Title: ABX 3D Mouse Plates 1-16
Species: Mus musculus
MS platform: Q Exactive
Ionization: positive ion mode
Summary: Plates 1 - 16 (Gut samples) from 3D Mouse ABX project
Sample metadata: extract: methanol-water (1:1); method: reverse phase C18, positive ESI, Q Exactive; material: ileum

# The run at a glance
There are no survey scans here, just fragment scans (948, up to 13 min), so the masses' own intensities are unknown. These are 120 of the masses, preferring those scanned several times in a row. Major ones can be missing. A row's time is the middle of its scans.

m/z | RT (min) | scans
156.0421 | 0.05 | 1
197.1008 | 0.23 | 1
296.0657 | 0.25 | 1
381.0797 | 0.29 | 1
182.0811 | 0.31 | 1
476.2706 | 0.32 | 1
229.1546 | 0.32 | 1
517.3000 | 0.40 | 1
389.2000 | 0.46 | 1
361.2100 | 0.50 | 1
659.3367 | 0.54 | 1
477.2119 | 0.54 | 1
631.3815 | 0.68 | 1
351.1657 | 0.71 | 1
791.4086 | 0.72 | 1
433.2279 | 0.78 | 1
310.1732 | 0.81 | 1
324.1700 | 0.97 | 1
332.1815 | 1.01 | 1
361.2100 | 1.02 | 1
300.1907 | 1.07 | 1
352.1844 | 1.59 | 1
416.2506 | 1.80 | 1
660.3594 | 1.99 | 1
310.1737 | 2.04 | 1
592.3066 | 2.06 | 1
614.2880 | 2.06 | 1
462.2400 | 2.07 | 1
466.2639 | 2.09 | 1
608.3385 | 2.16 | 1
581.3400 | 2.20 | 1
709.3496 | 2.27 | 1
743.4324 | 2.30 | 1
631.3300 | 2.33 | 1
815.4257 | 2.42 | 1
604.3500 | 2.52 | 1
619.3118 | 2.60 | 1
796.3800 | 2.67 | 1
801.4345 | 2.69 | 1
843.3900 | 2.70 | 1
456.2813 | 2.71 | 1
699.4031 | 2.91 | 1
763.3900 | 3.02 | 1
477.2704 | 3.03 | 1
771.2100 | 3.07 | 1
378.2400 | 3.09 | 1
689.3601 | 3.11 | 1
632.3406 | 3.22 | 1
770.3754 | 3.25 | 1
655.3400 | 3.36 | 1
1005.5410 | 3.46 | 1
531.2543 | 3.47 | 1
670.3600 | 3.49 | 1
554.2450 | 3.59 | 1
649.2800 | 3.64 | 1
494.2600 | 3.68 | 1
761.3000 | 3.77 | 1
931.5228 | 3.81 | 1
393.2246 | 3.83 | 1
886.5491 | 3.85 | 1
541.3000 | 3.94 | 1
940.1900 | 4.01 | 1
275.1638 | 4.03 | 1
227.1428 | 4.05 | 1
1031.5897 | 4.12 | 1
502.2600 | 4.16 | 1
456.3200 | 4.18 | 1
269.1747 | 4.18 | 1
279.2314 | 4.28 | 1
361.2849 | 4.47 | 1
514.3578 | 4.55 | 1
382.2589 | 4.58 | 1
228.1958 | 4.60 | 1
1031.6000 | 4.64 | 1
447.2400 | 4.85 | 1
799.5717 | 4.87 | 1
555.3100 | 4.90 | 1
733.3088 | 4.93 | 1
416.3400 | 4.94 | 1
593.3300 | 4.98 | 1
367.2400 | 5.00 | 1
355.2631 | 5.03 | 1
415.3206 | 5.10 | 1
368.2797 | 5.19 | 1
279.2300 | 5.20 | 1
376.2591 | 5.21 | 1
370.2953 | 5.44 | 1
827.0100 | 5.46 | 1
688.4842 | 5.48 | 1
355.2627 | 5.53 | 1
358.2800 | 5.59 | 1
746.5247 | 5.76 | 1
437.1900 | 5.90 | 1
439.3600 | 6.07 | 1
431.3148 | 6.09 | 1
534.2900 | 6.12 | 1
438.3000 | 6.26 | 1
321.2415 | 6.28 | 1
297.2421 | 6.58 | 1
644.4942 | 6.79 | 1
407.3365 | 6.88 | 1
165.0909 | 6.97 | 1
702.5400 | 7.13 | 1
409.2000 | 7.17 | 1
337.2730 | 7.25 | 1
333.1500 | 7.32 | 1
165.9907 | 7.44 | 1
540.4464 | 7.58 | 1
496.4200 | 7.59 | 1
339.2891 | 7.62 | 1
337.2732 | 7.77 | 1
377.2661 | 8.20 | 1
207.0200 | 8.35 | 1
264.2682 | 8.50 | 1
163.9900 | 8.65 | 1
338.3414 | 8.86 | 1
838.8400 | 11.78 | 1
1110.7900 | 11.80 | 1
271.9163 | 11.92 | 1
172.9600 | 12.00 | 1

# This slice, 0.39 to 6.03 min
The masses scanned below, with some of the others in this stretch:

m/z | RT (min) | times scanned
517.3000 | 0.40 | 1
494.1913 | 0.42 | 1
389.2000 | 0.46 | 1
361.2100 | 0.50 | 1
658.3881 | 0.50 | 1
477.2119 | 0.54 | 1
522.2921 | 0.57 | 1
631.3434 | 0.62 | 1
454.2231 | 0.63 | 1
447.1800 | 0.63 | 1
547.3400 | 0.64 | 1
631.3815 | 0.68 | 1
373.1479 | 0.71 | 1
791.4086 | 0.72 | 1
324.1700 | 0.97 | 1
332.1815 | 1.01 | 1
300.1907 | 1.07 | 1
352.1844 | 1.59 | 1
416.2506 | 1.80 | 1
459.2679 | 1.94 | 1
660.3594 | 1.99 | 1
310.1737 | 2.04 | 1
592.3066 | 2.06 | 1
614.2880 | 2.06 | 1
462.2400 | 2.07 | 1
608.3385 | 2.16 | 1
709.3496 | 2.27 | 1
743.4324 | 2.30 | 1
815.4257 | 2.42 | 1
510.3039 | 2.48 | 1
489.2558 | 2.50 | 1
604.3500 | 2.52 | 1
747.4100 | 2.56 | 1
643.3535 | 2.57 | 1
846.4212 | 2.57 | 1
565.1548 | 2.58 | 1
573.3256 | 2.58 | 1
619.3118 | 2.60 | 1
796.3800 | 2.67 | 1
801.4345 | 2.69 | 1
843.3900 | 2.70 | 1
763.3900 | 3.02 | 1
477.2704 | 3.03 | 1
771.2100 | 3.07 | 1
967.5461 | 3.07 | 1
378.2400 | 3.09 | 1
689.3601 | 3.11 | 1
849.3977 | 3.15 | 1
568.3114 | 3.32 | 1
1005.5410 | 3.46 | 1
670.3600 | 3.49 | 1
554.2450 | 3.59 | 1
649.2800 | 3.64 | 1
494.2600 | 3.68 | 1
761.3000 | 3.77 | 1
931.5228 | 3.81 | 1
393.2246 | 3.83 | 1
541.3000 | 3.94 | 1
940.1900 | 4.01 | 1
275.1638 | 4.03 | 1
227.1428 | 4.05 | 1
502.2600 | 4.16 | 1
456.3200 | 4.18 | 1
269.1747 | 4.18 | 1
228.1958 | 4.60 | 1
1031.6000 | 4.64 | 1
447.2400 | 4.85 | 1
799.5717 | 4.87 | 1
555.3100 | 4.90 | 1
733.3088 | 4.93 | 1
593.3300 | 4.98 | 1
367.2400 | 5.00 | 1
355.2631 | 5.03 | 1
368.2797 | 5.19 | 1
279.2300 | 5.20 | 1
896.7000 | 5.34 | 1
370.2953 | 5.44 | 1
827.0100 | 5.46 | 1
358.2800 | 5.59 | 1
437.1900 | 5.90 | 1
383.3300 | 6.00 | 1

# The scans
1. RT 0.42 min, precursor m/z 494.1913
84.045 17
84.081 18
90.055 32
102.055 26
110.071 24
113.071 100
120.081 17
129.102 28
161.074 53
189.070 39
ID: Likely formula C18H31N5O9S ([M+H]+, ion C18H32N5O9S+). (p = 0.98).
Peak formulas, by exact mass:
84.045 C4H6NO+
84.081 C5H10N+
90.055 C3H8NO2+
102.055 C4H8NO2+
110.071 C5H8N3+
113.071 C5H9N2O+
120.081 C8H10N+
161.074 C6H13N2OS+
Candidates for C18H31N5O9S [M+H]+, with the chance of each:
CSCCC(NC(=O)CN)C(=O)NC(CCC(=O)O)C(=O)NC(CO)C(=O)NC(C)C(=O)O (in silico) (17%)
none of these (83%)

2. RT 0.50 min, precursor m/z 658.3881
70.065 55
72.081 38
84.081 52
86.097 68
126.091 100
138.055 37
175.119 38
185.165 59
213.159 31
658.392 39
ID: Likely formula C28H51N9O9 ([M+H]+, ion C28H52N9O9+). (p = 0.91).
Peak formulas, by exact mass:
70.065 C4H8N+
72.081 C4H10N+
84.081 C5H10N+
86.097 C5H12N+
126.091 C7H12NO+
138.055 C7H8NO2+
175.119 C6H15N4O2+
185.165 C10H21N2O+
213.159 C11H21N2O2+
658.392 precursor

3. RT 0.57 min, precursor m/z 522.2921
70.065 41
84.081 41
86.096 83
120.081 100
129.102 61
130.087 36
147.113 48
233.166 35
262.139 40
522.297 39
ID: Likely formula C25H39N5O7 ([M+H]+, ion C25H40N5O7+). (p = 0.84).
Peak formulas, by exact mass:
70.065 C4H8N+
84.081 C5H10N+
86.096 C5H12N+
120.081 C8H10N+
130.087 C6H12NO2+
147.113 C6H15N2O2+
233.166 C14H21N2O+
522.297 precursor

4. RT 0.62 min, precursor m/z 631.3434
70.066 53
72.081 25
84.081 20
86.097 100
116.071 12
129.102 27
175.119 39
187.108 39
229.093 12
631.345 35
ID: Small ions: 116.071 C5H10NO2+, 86.097 C5H12N+, 84.081 C5H10N+, 72.081 C4H10N+, 70.066 C4H8N+. Often a marker: 86.097 (leucine or isoleucine immonium), 84.081 (lysine or pipecolate immonium), 70.066 (proline immonium); isomers are possible.

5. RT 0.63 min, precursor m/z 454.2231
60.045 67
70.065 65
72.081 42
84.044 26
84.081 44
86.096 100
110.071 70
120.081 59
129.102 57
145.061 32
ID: Small ions: 145.061 C5H9N2O3+, 120.081 C8H10N+, 110.071 C5H8N3+, 86.096 C5H12N+, 84.081 C5H10N+, 84.044 C4H6NO+, 72.081 C4H10N+, 70.065 C4H8N+, 60.045 C2H6NO+. Often a marker: 120.081 (phenylalanine immonium), 110.071 (histidine immonium), 86.096 (leucine or isoleucine immonium); isomers are possible.

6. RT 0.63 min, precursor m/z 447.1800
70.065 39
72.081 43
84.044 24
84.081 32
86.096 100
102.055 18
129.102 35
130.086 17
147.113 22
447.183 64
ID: Tentative formulas, best first: C15H31N2O13+, score 0.08. Small ions: 147.113 C6H15N2O2+, 130.086 C6H12NO2+, 102.055 C4H8NO2+, 86.096 C5H12N+, 84.081 C5H10N+, 84.044 C4H6NO+, 72.081 C4H10N+, 70.065 C4H8N+. Often a marker: 86.096 (leucine or isoleucine immonium), 84.081 (lysine or pipecolate immonium), 84.044 (glutamate or glutamine fragment); isomers are possible.

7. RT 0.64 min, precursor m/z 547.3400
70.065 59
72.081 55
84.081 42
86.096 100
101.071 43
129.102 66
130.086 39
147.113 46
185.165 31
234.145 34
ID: Small ions: 147.113 C6H15N2O2+, 130.086 C6H12NO2+, 101.071 C4H9N2O+, 86.096 C5H12N+, 84.081 C5H10N+, 72.081 C4H10N+, 70.065 C4H8N+. Often a marker: 86.096 (leucine or isoleucine immonium), 84.081 (lysine or pipecolate immonium), 70.065 (proline immonium); isomers are possible.

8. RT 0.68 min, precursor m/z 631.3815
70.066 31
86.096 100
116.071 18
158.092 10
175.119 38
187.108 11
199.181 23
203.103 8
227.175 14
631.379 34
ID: Small ions: 158.092 C6H12N3O2+, 116.071 C5H10NO2+, 86.096 C5H12N+, 70.066 C4H8N+. Often a marker: 86.096 (leucine or isoleucine immonium), 70.066 (proline immonium); isomers are possible.

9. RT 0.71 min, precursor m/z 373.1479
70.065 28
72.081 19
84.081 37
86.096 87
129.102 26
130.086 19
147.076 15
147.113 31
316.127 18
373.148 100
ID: Likely formula C16H22N4O5 ([M+Na]+, ion C16H22N4NaO5+). This ion alone may not settle the call. (p = 0.92).
Peak formulas, by exact mass:
70.065 C4H8N+
72.081 C4H10N+
84.081 C5H10N+
86.096 C5H12N+
130.086 C6H12NO2+
147.076 C5H11N2O3+
147.113 C6H15N2O2+
316.127 C14H19N3NaO4+ loss of C2H3NO
373.148 precursor

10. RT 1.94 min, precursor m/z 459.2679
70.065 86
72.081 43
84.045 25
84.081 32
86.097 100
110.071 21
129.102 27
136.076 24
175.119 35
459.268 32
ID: Small ions: 136.076 C8H10NO+, 110.071 C5H8N3+, 86.097 C5H12N+, 84.081 C5H10N+, 84.045 C4H6NO+, 72.081 C4H10N+, 70.065 C4H8N+. Often a marker: 136.076 (tyrosine immonium), 110.071 (histidine immonium), 86.097 (leucine or isoleucine immonium); isomers are possible.

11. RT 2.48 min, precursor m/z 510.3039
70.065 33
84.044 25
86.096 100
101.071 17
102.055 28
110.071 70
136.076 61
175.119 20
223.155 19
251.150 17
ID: Likely formula C23H39N7O6 ([M+H]+, ion C23H40N7O6+). This scan alone may not settle the call. (p = 0.70).
Peak formulas, by exact mass:
70.065 C4H8N+
84.044 C4H6NO+
86.096 C5H12N+
101.071 C4H9N2O+
102.055 C4H8NO2+
110.071 C5H8N3+
136.076 C8H10NO+
175.119 C6H15N4O2+
251.150 C12H19N4O2+

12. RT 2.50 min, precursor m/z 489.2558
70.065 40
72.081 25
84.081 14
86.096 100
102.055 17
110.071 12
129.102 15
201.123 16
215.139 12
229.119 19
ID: Ion formula probably C21H37N4O9+. This scan alone may not settle the call. (p = 0.90).
Peak formulas, by exact mass:
70.065 C4H8N+
72.081 C4H10N+
84.081 C5H10N+
86.096 C5H12N+
102.055 C4H8NO2+
110.071 C5H8N3+
201.123 C9H17N2O3+
215.139 C10H19N2O3+
229.119 C10H17N2O4+

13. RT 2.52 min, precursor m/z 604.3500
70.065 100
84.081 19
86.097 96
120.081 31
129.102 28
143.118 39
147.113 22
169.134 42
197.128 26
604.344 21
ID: Small ions: 169.134 C9H17N2O+, 147.113 C6H15N2O2+, 143.118 C7H15N2O+, 120.081 C8H10N+, 86.097 C5H12N+, 84.081 C5H10N+, 70.065 C4H8N+. Often a marker: 120.081 (phenylalanine immonium), 86.097 (leucine or isoleucine immonium), 84.081 (lysine or pipecolate immonium); isomers are possible.

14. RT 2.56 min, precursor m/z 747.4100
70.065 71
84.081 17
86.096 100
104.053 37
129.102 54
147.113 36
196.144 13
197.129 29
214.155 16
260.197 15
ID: Likely formula C32H58N8O10S ([M+H]+, ion C32H59N8O10S+). This scan alone may not settle the call. (p = 0.73).
Peak formulas, by exact mass:
70.065 C4H8N+
84.081 C5H10N+
86.096 C5H12N+
104.053 C4H10NS+
147.113 C6H15N2O2+
196.144 C10H18N3O+
214.155 C10H20N3O2+
260.197 C12H26N3O3+

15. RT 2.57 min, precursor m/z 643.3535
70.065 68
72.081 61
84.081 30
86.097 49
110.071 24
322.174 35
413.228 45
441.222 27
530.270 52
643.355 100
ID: Likely formula C29H48N8O7 ([M+Na]+, ion C29H48N8NaO7+). (p = 0.82). Likely class: Polypeptides. This ion alone may not settle the call.
Peak formulas, by exact mass:
70.065 C4H8N+
72.081 C4H10N+
84.081 C5H10N+
86.097 C5H12N+
110.071 C5H8N3+
530.270 C23H37N7NaO6+ loss of C6H11NO
643.355 precursor

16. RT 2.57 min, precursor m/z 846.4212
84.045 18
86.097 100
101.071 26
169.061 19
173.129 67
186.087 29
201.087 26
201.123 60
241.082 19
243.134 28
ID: Ion formula probably C35H60N9O15+. (p = 0.89).
Peak formulas, by exact mass:
84.045 C4H6NO+
86.097 C5H12N+
101.071 C4H9N2O+
169.061 C7H9N2O3+
173.129 C8H17N2O2+
186.087 C7H12N3O3+
201.087 C8H13N2O4+
201.123 C9H17N2O3+
241.082 C10H13N2O5+
243.134 C11H19N2O4+

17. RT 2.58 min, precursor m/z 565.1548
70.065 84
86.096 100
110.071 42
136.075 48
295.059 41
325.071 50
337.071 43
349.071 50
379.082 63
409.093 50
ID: Small ions: 110.071 C5H8N3+, 86.096 C5H12N+, 70.065 C4H8N+. Often a marker: 110.071 (histidine immonium), 86.096 (leucine or isoleucine immonium), 70.065 (proline immonium); isomers are possible.

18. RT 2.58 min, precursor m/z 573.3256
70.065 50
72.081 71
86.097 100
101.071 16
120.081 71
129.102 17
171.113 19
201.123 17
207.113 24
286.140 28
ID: Ion formula probably C25H45N6O9+. This scan alone may not settle the call. (p = 0.59).
Peak formulas, by exact mass:
70.065 C4H8N+
72.081 C4H10N+
86.097 C5H12N+
101.071 C4H9N2O+
120.081 C8H10N+
171.113 C8H15N2O2+
201.123 C9H17N2O3+
207.113 C11H15N2O2+
286.140 C12H20N3O5+

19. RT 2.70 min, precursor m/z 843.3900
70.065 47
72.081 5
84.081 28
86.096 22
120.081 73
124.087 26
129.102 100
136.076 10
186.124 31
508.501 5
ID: Likely formula C39H54N8O13 ([M+H]+, ion C39H55N8O13+). (p = 0.80).
Peak formulas, by exact mass:
70.065 C4H8N+
72.081 C4H10N+
84.081 C5H10N+
86.096 C5H12N+
120.081 C8H10N+
124.087 C6H10N3+
136.076 C8H10NO+
186.124 C8H16N3O2+

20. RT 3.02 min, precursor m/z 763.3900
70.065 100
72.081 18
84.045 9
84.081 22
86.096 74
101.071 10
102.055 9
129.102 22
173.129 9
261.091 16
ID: Small ions: 173.129 C8H17N2O2+, 102.055 C4H8NO2+, 101.071 C4H9N2O+, 86.096 C5H12N+, 84.081 C5H10N+, 84.045 C4H6NO+, 72.081 C4H10N+, 70.065 C4H8N+. Often a marker: 86.096 (leucine or isoleucine immonium), 84.081 (lysine or pipecolate immonium), 70.065 (proline immonium); isomers are possible.

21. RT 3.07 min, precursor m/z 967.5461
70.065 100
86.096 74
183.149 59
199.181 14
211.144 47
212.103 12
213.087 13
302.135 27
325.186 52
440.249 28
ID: Small ions: 86.096 C5H12N+, 70.065 C4H8N+. Often a marker: 86.096 (leucine or isoleucine immonium), 70.065 (proline immonium); isomers are possible.

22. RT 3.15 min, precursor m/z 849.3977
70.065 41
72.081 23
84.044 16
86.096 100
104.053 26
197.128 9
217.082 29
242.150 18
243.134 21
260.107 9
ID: Small ions: 86.096 C5H12N+, 84.044 C4H6NO+, 72.081 C4H10N+, 70.065 C4H8N+. Often a marker: 86.096 (leucine or isoleucine immonium), 84.044 (glutamate or glutamine fragment), 70.065 (proline immonium); isomers are possible.

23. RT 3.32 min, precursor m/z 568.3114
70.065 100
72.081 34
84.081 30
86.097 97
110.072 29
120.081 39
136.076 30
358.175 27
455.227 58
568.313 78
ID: Likely formula C28H43N5O6 ([M+Na]+, ion C28H43N5NaO6+). This ion alone may not settle the call. (p = 0.88).
Peak formulas, by exact mass:
70.065 C4H8N+
72.081 C4H10N+
84.081 C5H10N+
86.097 C5H12N+
110.072 C5H8N3+
120.081 C8H10N+
136.076 C8H10NO+
568.313 precursor

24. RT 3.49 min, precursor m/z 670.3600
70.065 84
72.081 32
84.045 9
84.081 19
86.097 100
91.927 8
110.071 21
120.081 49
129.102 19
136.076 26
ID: Small ions: 136.076 C8H10NO+, 120.081 C8H10N+, 110.071 C5H8N3+, 86.097 C5H12N+, 84.081 C5H10N+, 84.045 C4H6NO+, 72.081 C4H10N+, 70.065 C4H8N+. Often a marker: 136.076 (tyrosine immonium), 120.081 (phenylalanine immonium), 110.071 (histidine immonium); isomers are possible.

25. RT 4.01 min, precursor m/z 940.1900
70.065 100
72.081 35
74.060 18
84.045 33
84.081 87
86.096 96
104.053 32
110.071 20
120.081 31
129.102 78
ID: Small ions: 120.081 C8H10N+, 110.071 C5H8N3+, 86.096 C5H12N+, 84.081 C5H10N+, 84.045 C4H6NO+, 74.060 C3H8NO+, 72.081 C4H10N+, 70.065 C4H8N+. Often a marker: 120.081 (phenylalanine immonium), 110.071 (histidine immonium), 86.096 (leucine or isoleucine immonium); isomers are possible.

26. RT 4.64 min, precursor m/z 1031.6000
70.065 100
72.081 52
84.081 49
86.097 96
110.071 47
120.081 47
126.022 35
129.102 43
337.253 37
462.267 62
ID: Small ions: 120.081 C8H10N+, 110.071 C5H8N3+, 86.097 C5H12N+, 84.081 C5H10N+, 72.081 C4H10N+, 70.065 C4H8N+. Often a marker: 120.081 (phenylalanine immonium), 110.071 (histidine immonium), 86.097 (leucine or isoleucine immonium); isomers are possible.

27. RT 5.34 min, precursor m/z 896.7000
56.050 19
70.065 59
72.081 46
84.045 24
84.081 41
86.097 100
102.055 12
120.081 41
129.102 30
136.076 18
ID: Small ions: 136.076 C8H10NO+, 120.081 C8H10N+, 102.055 C4H8NO2+, 86.097 C5H12N+, 84.081 C5H10N+, 84.045 C4H6NO+, 72.081 C4H10N+, 70.065 C4H8N+, 56.050 C3H6N+. Often a marker: 136.076 (tyrosine immonium), 120.081 (phenylalanine immonium), 86.097 (leucine or isoleucine immonium); isomers are possible.

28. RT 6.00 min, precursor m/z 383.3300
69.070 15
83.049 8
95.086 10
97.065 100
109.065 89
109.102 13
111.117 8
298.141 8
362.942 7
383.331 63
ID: Tentatively CC(C)=CCCC(C)C1CCC2C3CC=C4CC(=O)CCC4(C)C3CCC12C (C27H42O, [M+H]+). (p = 0.62).
Peak formulas, by exact mass:
69.070 C5H9+
83.049 C5H7O+
95.086 C7H11+
97.065 C6H9O+
109.065 C7H9O+
109.102 C8H13+
111.117 C8H15+
383.331 precursor
Candidates for C27H42O [M+H]+, with the chance of each:
CC(C)=CCCC(C)C1CCC2C3CC=C4CC(=O)CCC4(C)C3CCC12C (62%)
none of these (38%)

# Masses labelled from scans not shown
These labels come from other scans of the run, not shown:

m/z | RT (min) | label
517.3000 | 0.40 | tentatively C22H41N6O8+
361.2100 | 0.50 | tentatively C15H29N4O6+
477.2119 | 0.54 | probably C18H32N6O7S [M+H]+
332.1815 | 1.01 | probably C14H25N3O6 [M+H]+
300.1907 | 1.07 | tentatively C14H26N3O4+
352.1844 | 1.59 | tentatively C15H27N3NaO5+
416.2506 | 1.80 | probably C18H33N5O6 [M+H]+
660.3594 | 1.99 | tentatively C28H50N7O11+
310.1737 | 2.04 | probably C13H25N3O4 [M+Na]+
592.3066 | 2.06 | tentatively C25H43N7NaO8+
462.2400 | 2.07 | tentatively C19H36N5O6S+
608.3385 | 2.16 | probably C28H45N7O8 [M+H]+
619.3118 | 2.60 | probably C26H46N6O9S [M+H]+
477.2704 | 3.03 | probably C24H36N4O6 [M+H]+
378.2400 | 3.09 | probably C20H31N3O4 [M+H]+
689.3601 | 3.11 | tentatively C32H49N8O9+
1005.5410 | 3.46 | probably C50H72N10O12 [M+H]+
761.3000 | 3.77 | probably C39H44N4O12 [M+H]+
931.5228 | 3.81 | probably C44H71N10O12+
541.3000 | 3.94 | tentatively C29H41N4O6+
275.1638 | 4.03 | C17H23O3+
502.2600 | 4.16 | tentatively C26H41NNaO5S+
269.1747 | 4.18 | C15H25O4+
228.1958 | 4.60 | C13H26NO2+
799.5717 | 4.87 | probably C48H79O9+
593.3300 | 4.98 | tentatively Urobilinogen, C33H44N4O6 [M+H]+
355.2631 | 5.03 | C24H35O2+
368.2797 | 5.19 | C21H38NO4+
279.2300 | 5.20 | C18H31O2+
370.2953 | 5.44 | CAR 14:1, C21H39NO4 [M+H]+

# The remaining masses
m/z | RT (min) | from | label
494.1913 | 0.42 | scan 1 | probably C18H31N5O9S [M+H]+
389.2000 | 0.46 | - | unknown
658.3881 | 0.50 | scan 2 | probably C28H51N9O9 [M+H]+
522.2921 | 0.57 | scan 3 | probably C25H39N5O7 [M+H]+
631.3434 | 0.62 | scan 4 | unknown
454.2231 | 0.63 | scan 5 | unknown
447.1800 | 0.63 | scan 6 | unknown
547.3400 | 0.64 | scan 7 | unknown
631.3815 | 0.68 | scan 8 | unknown
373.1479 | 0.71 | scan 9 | probably C16H22N4O5 [M+Na]+
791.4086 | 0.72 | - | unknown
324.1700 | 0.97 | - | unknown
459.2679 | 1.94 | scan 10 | unknown
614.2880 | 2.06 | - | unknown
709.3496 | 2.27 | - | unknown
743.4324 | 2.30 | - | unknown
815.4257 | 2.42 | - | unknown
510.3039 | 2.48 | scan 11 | probably C23H39N7O6 [M+H]+
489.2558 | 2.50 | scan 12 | tentatively C21H37N4O9+
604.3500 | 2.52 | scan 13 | unknown
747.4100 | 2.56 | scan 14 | probably C32H58N8O10S [M+H]+
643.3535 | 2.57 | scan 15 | probably C29H48N8O7 [M+Na]+
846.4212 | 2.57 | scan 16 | tentatively C35H60N9O15+
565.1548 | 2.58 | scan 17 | unknown
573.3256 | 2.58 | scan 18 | tentatively C25H45N6O9+
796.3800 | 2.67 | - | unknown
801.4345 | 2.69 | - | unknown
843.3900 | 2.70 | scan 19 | probably C39H54N8O13 [M+H]+
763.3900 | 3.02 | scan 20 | unknown
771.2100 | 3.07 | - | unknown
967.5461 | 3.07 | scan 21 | unknown
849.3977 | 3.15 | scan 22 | unknown
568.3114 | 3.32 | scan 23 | probably C28H43N5O6 [M+Na]+
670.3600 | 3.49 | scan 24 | unknown
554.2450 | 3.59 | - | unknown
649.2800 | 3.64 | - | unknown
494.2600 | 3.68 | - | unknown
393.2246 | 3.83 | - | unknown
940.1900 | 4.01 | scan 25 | unknown
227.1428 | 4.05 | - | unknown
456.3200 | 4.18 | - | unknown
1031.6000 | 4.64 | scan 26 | unknown
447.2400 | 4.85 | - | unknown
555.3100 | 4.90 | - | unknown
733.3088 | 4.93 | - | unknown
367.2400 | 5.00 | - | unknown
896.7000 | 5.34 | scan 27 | unknown
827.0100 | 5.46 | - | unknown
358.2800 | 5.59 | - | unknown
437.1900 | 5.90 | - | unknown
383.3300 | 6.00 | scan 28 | tentatively CC(C)=CCCC(C)C1CCC2C3CC=C4CC(=O)CCC4(C)C3CCC12C, C27H42O [M+H]+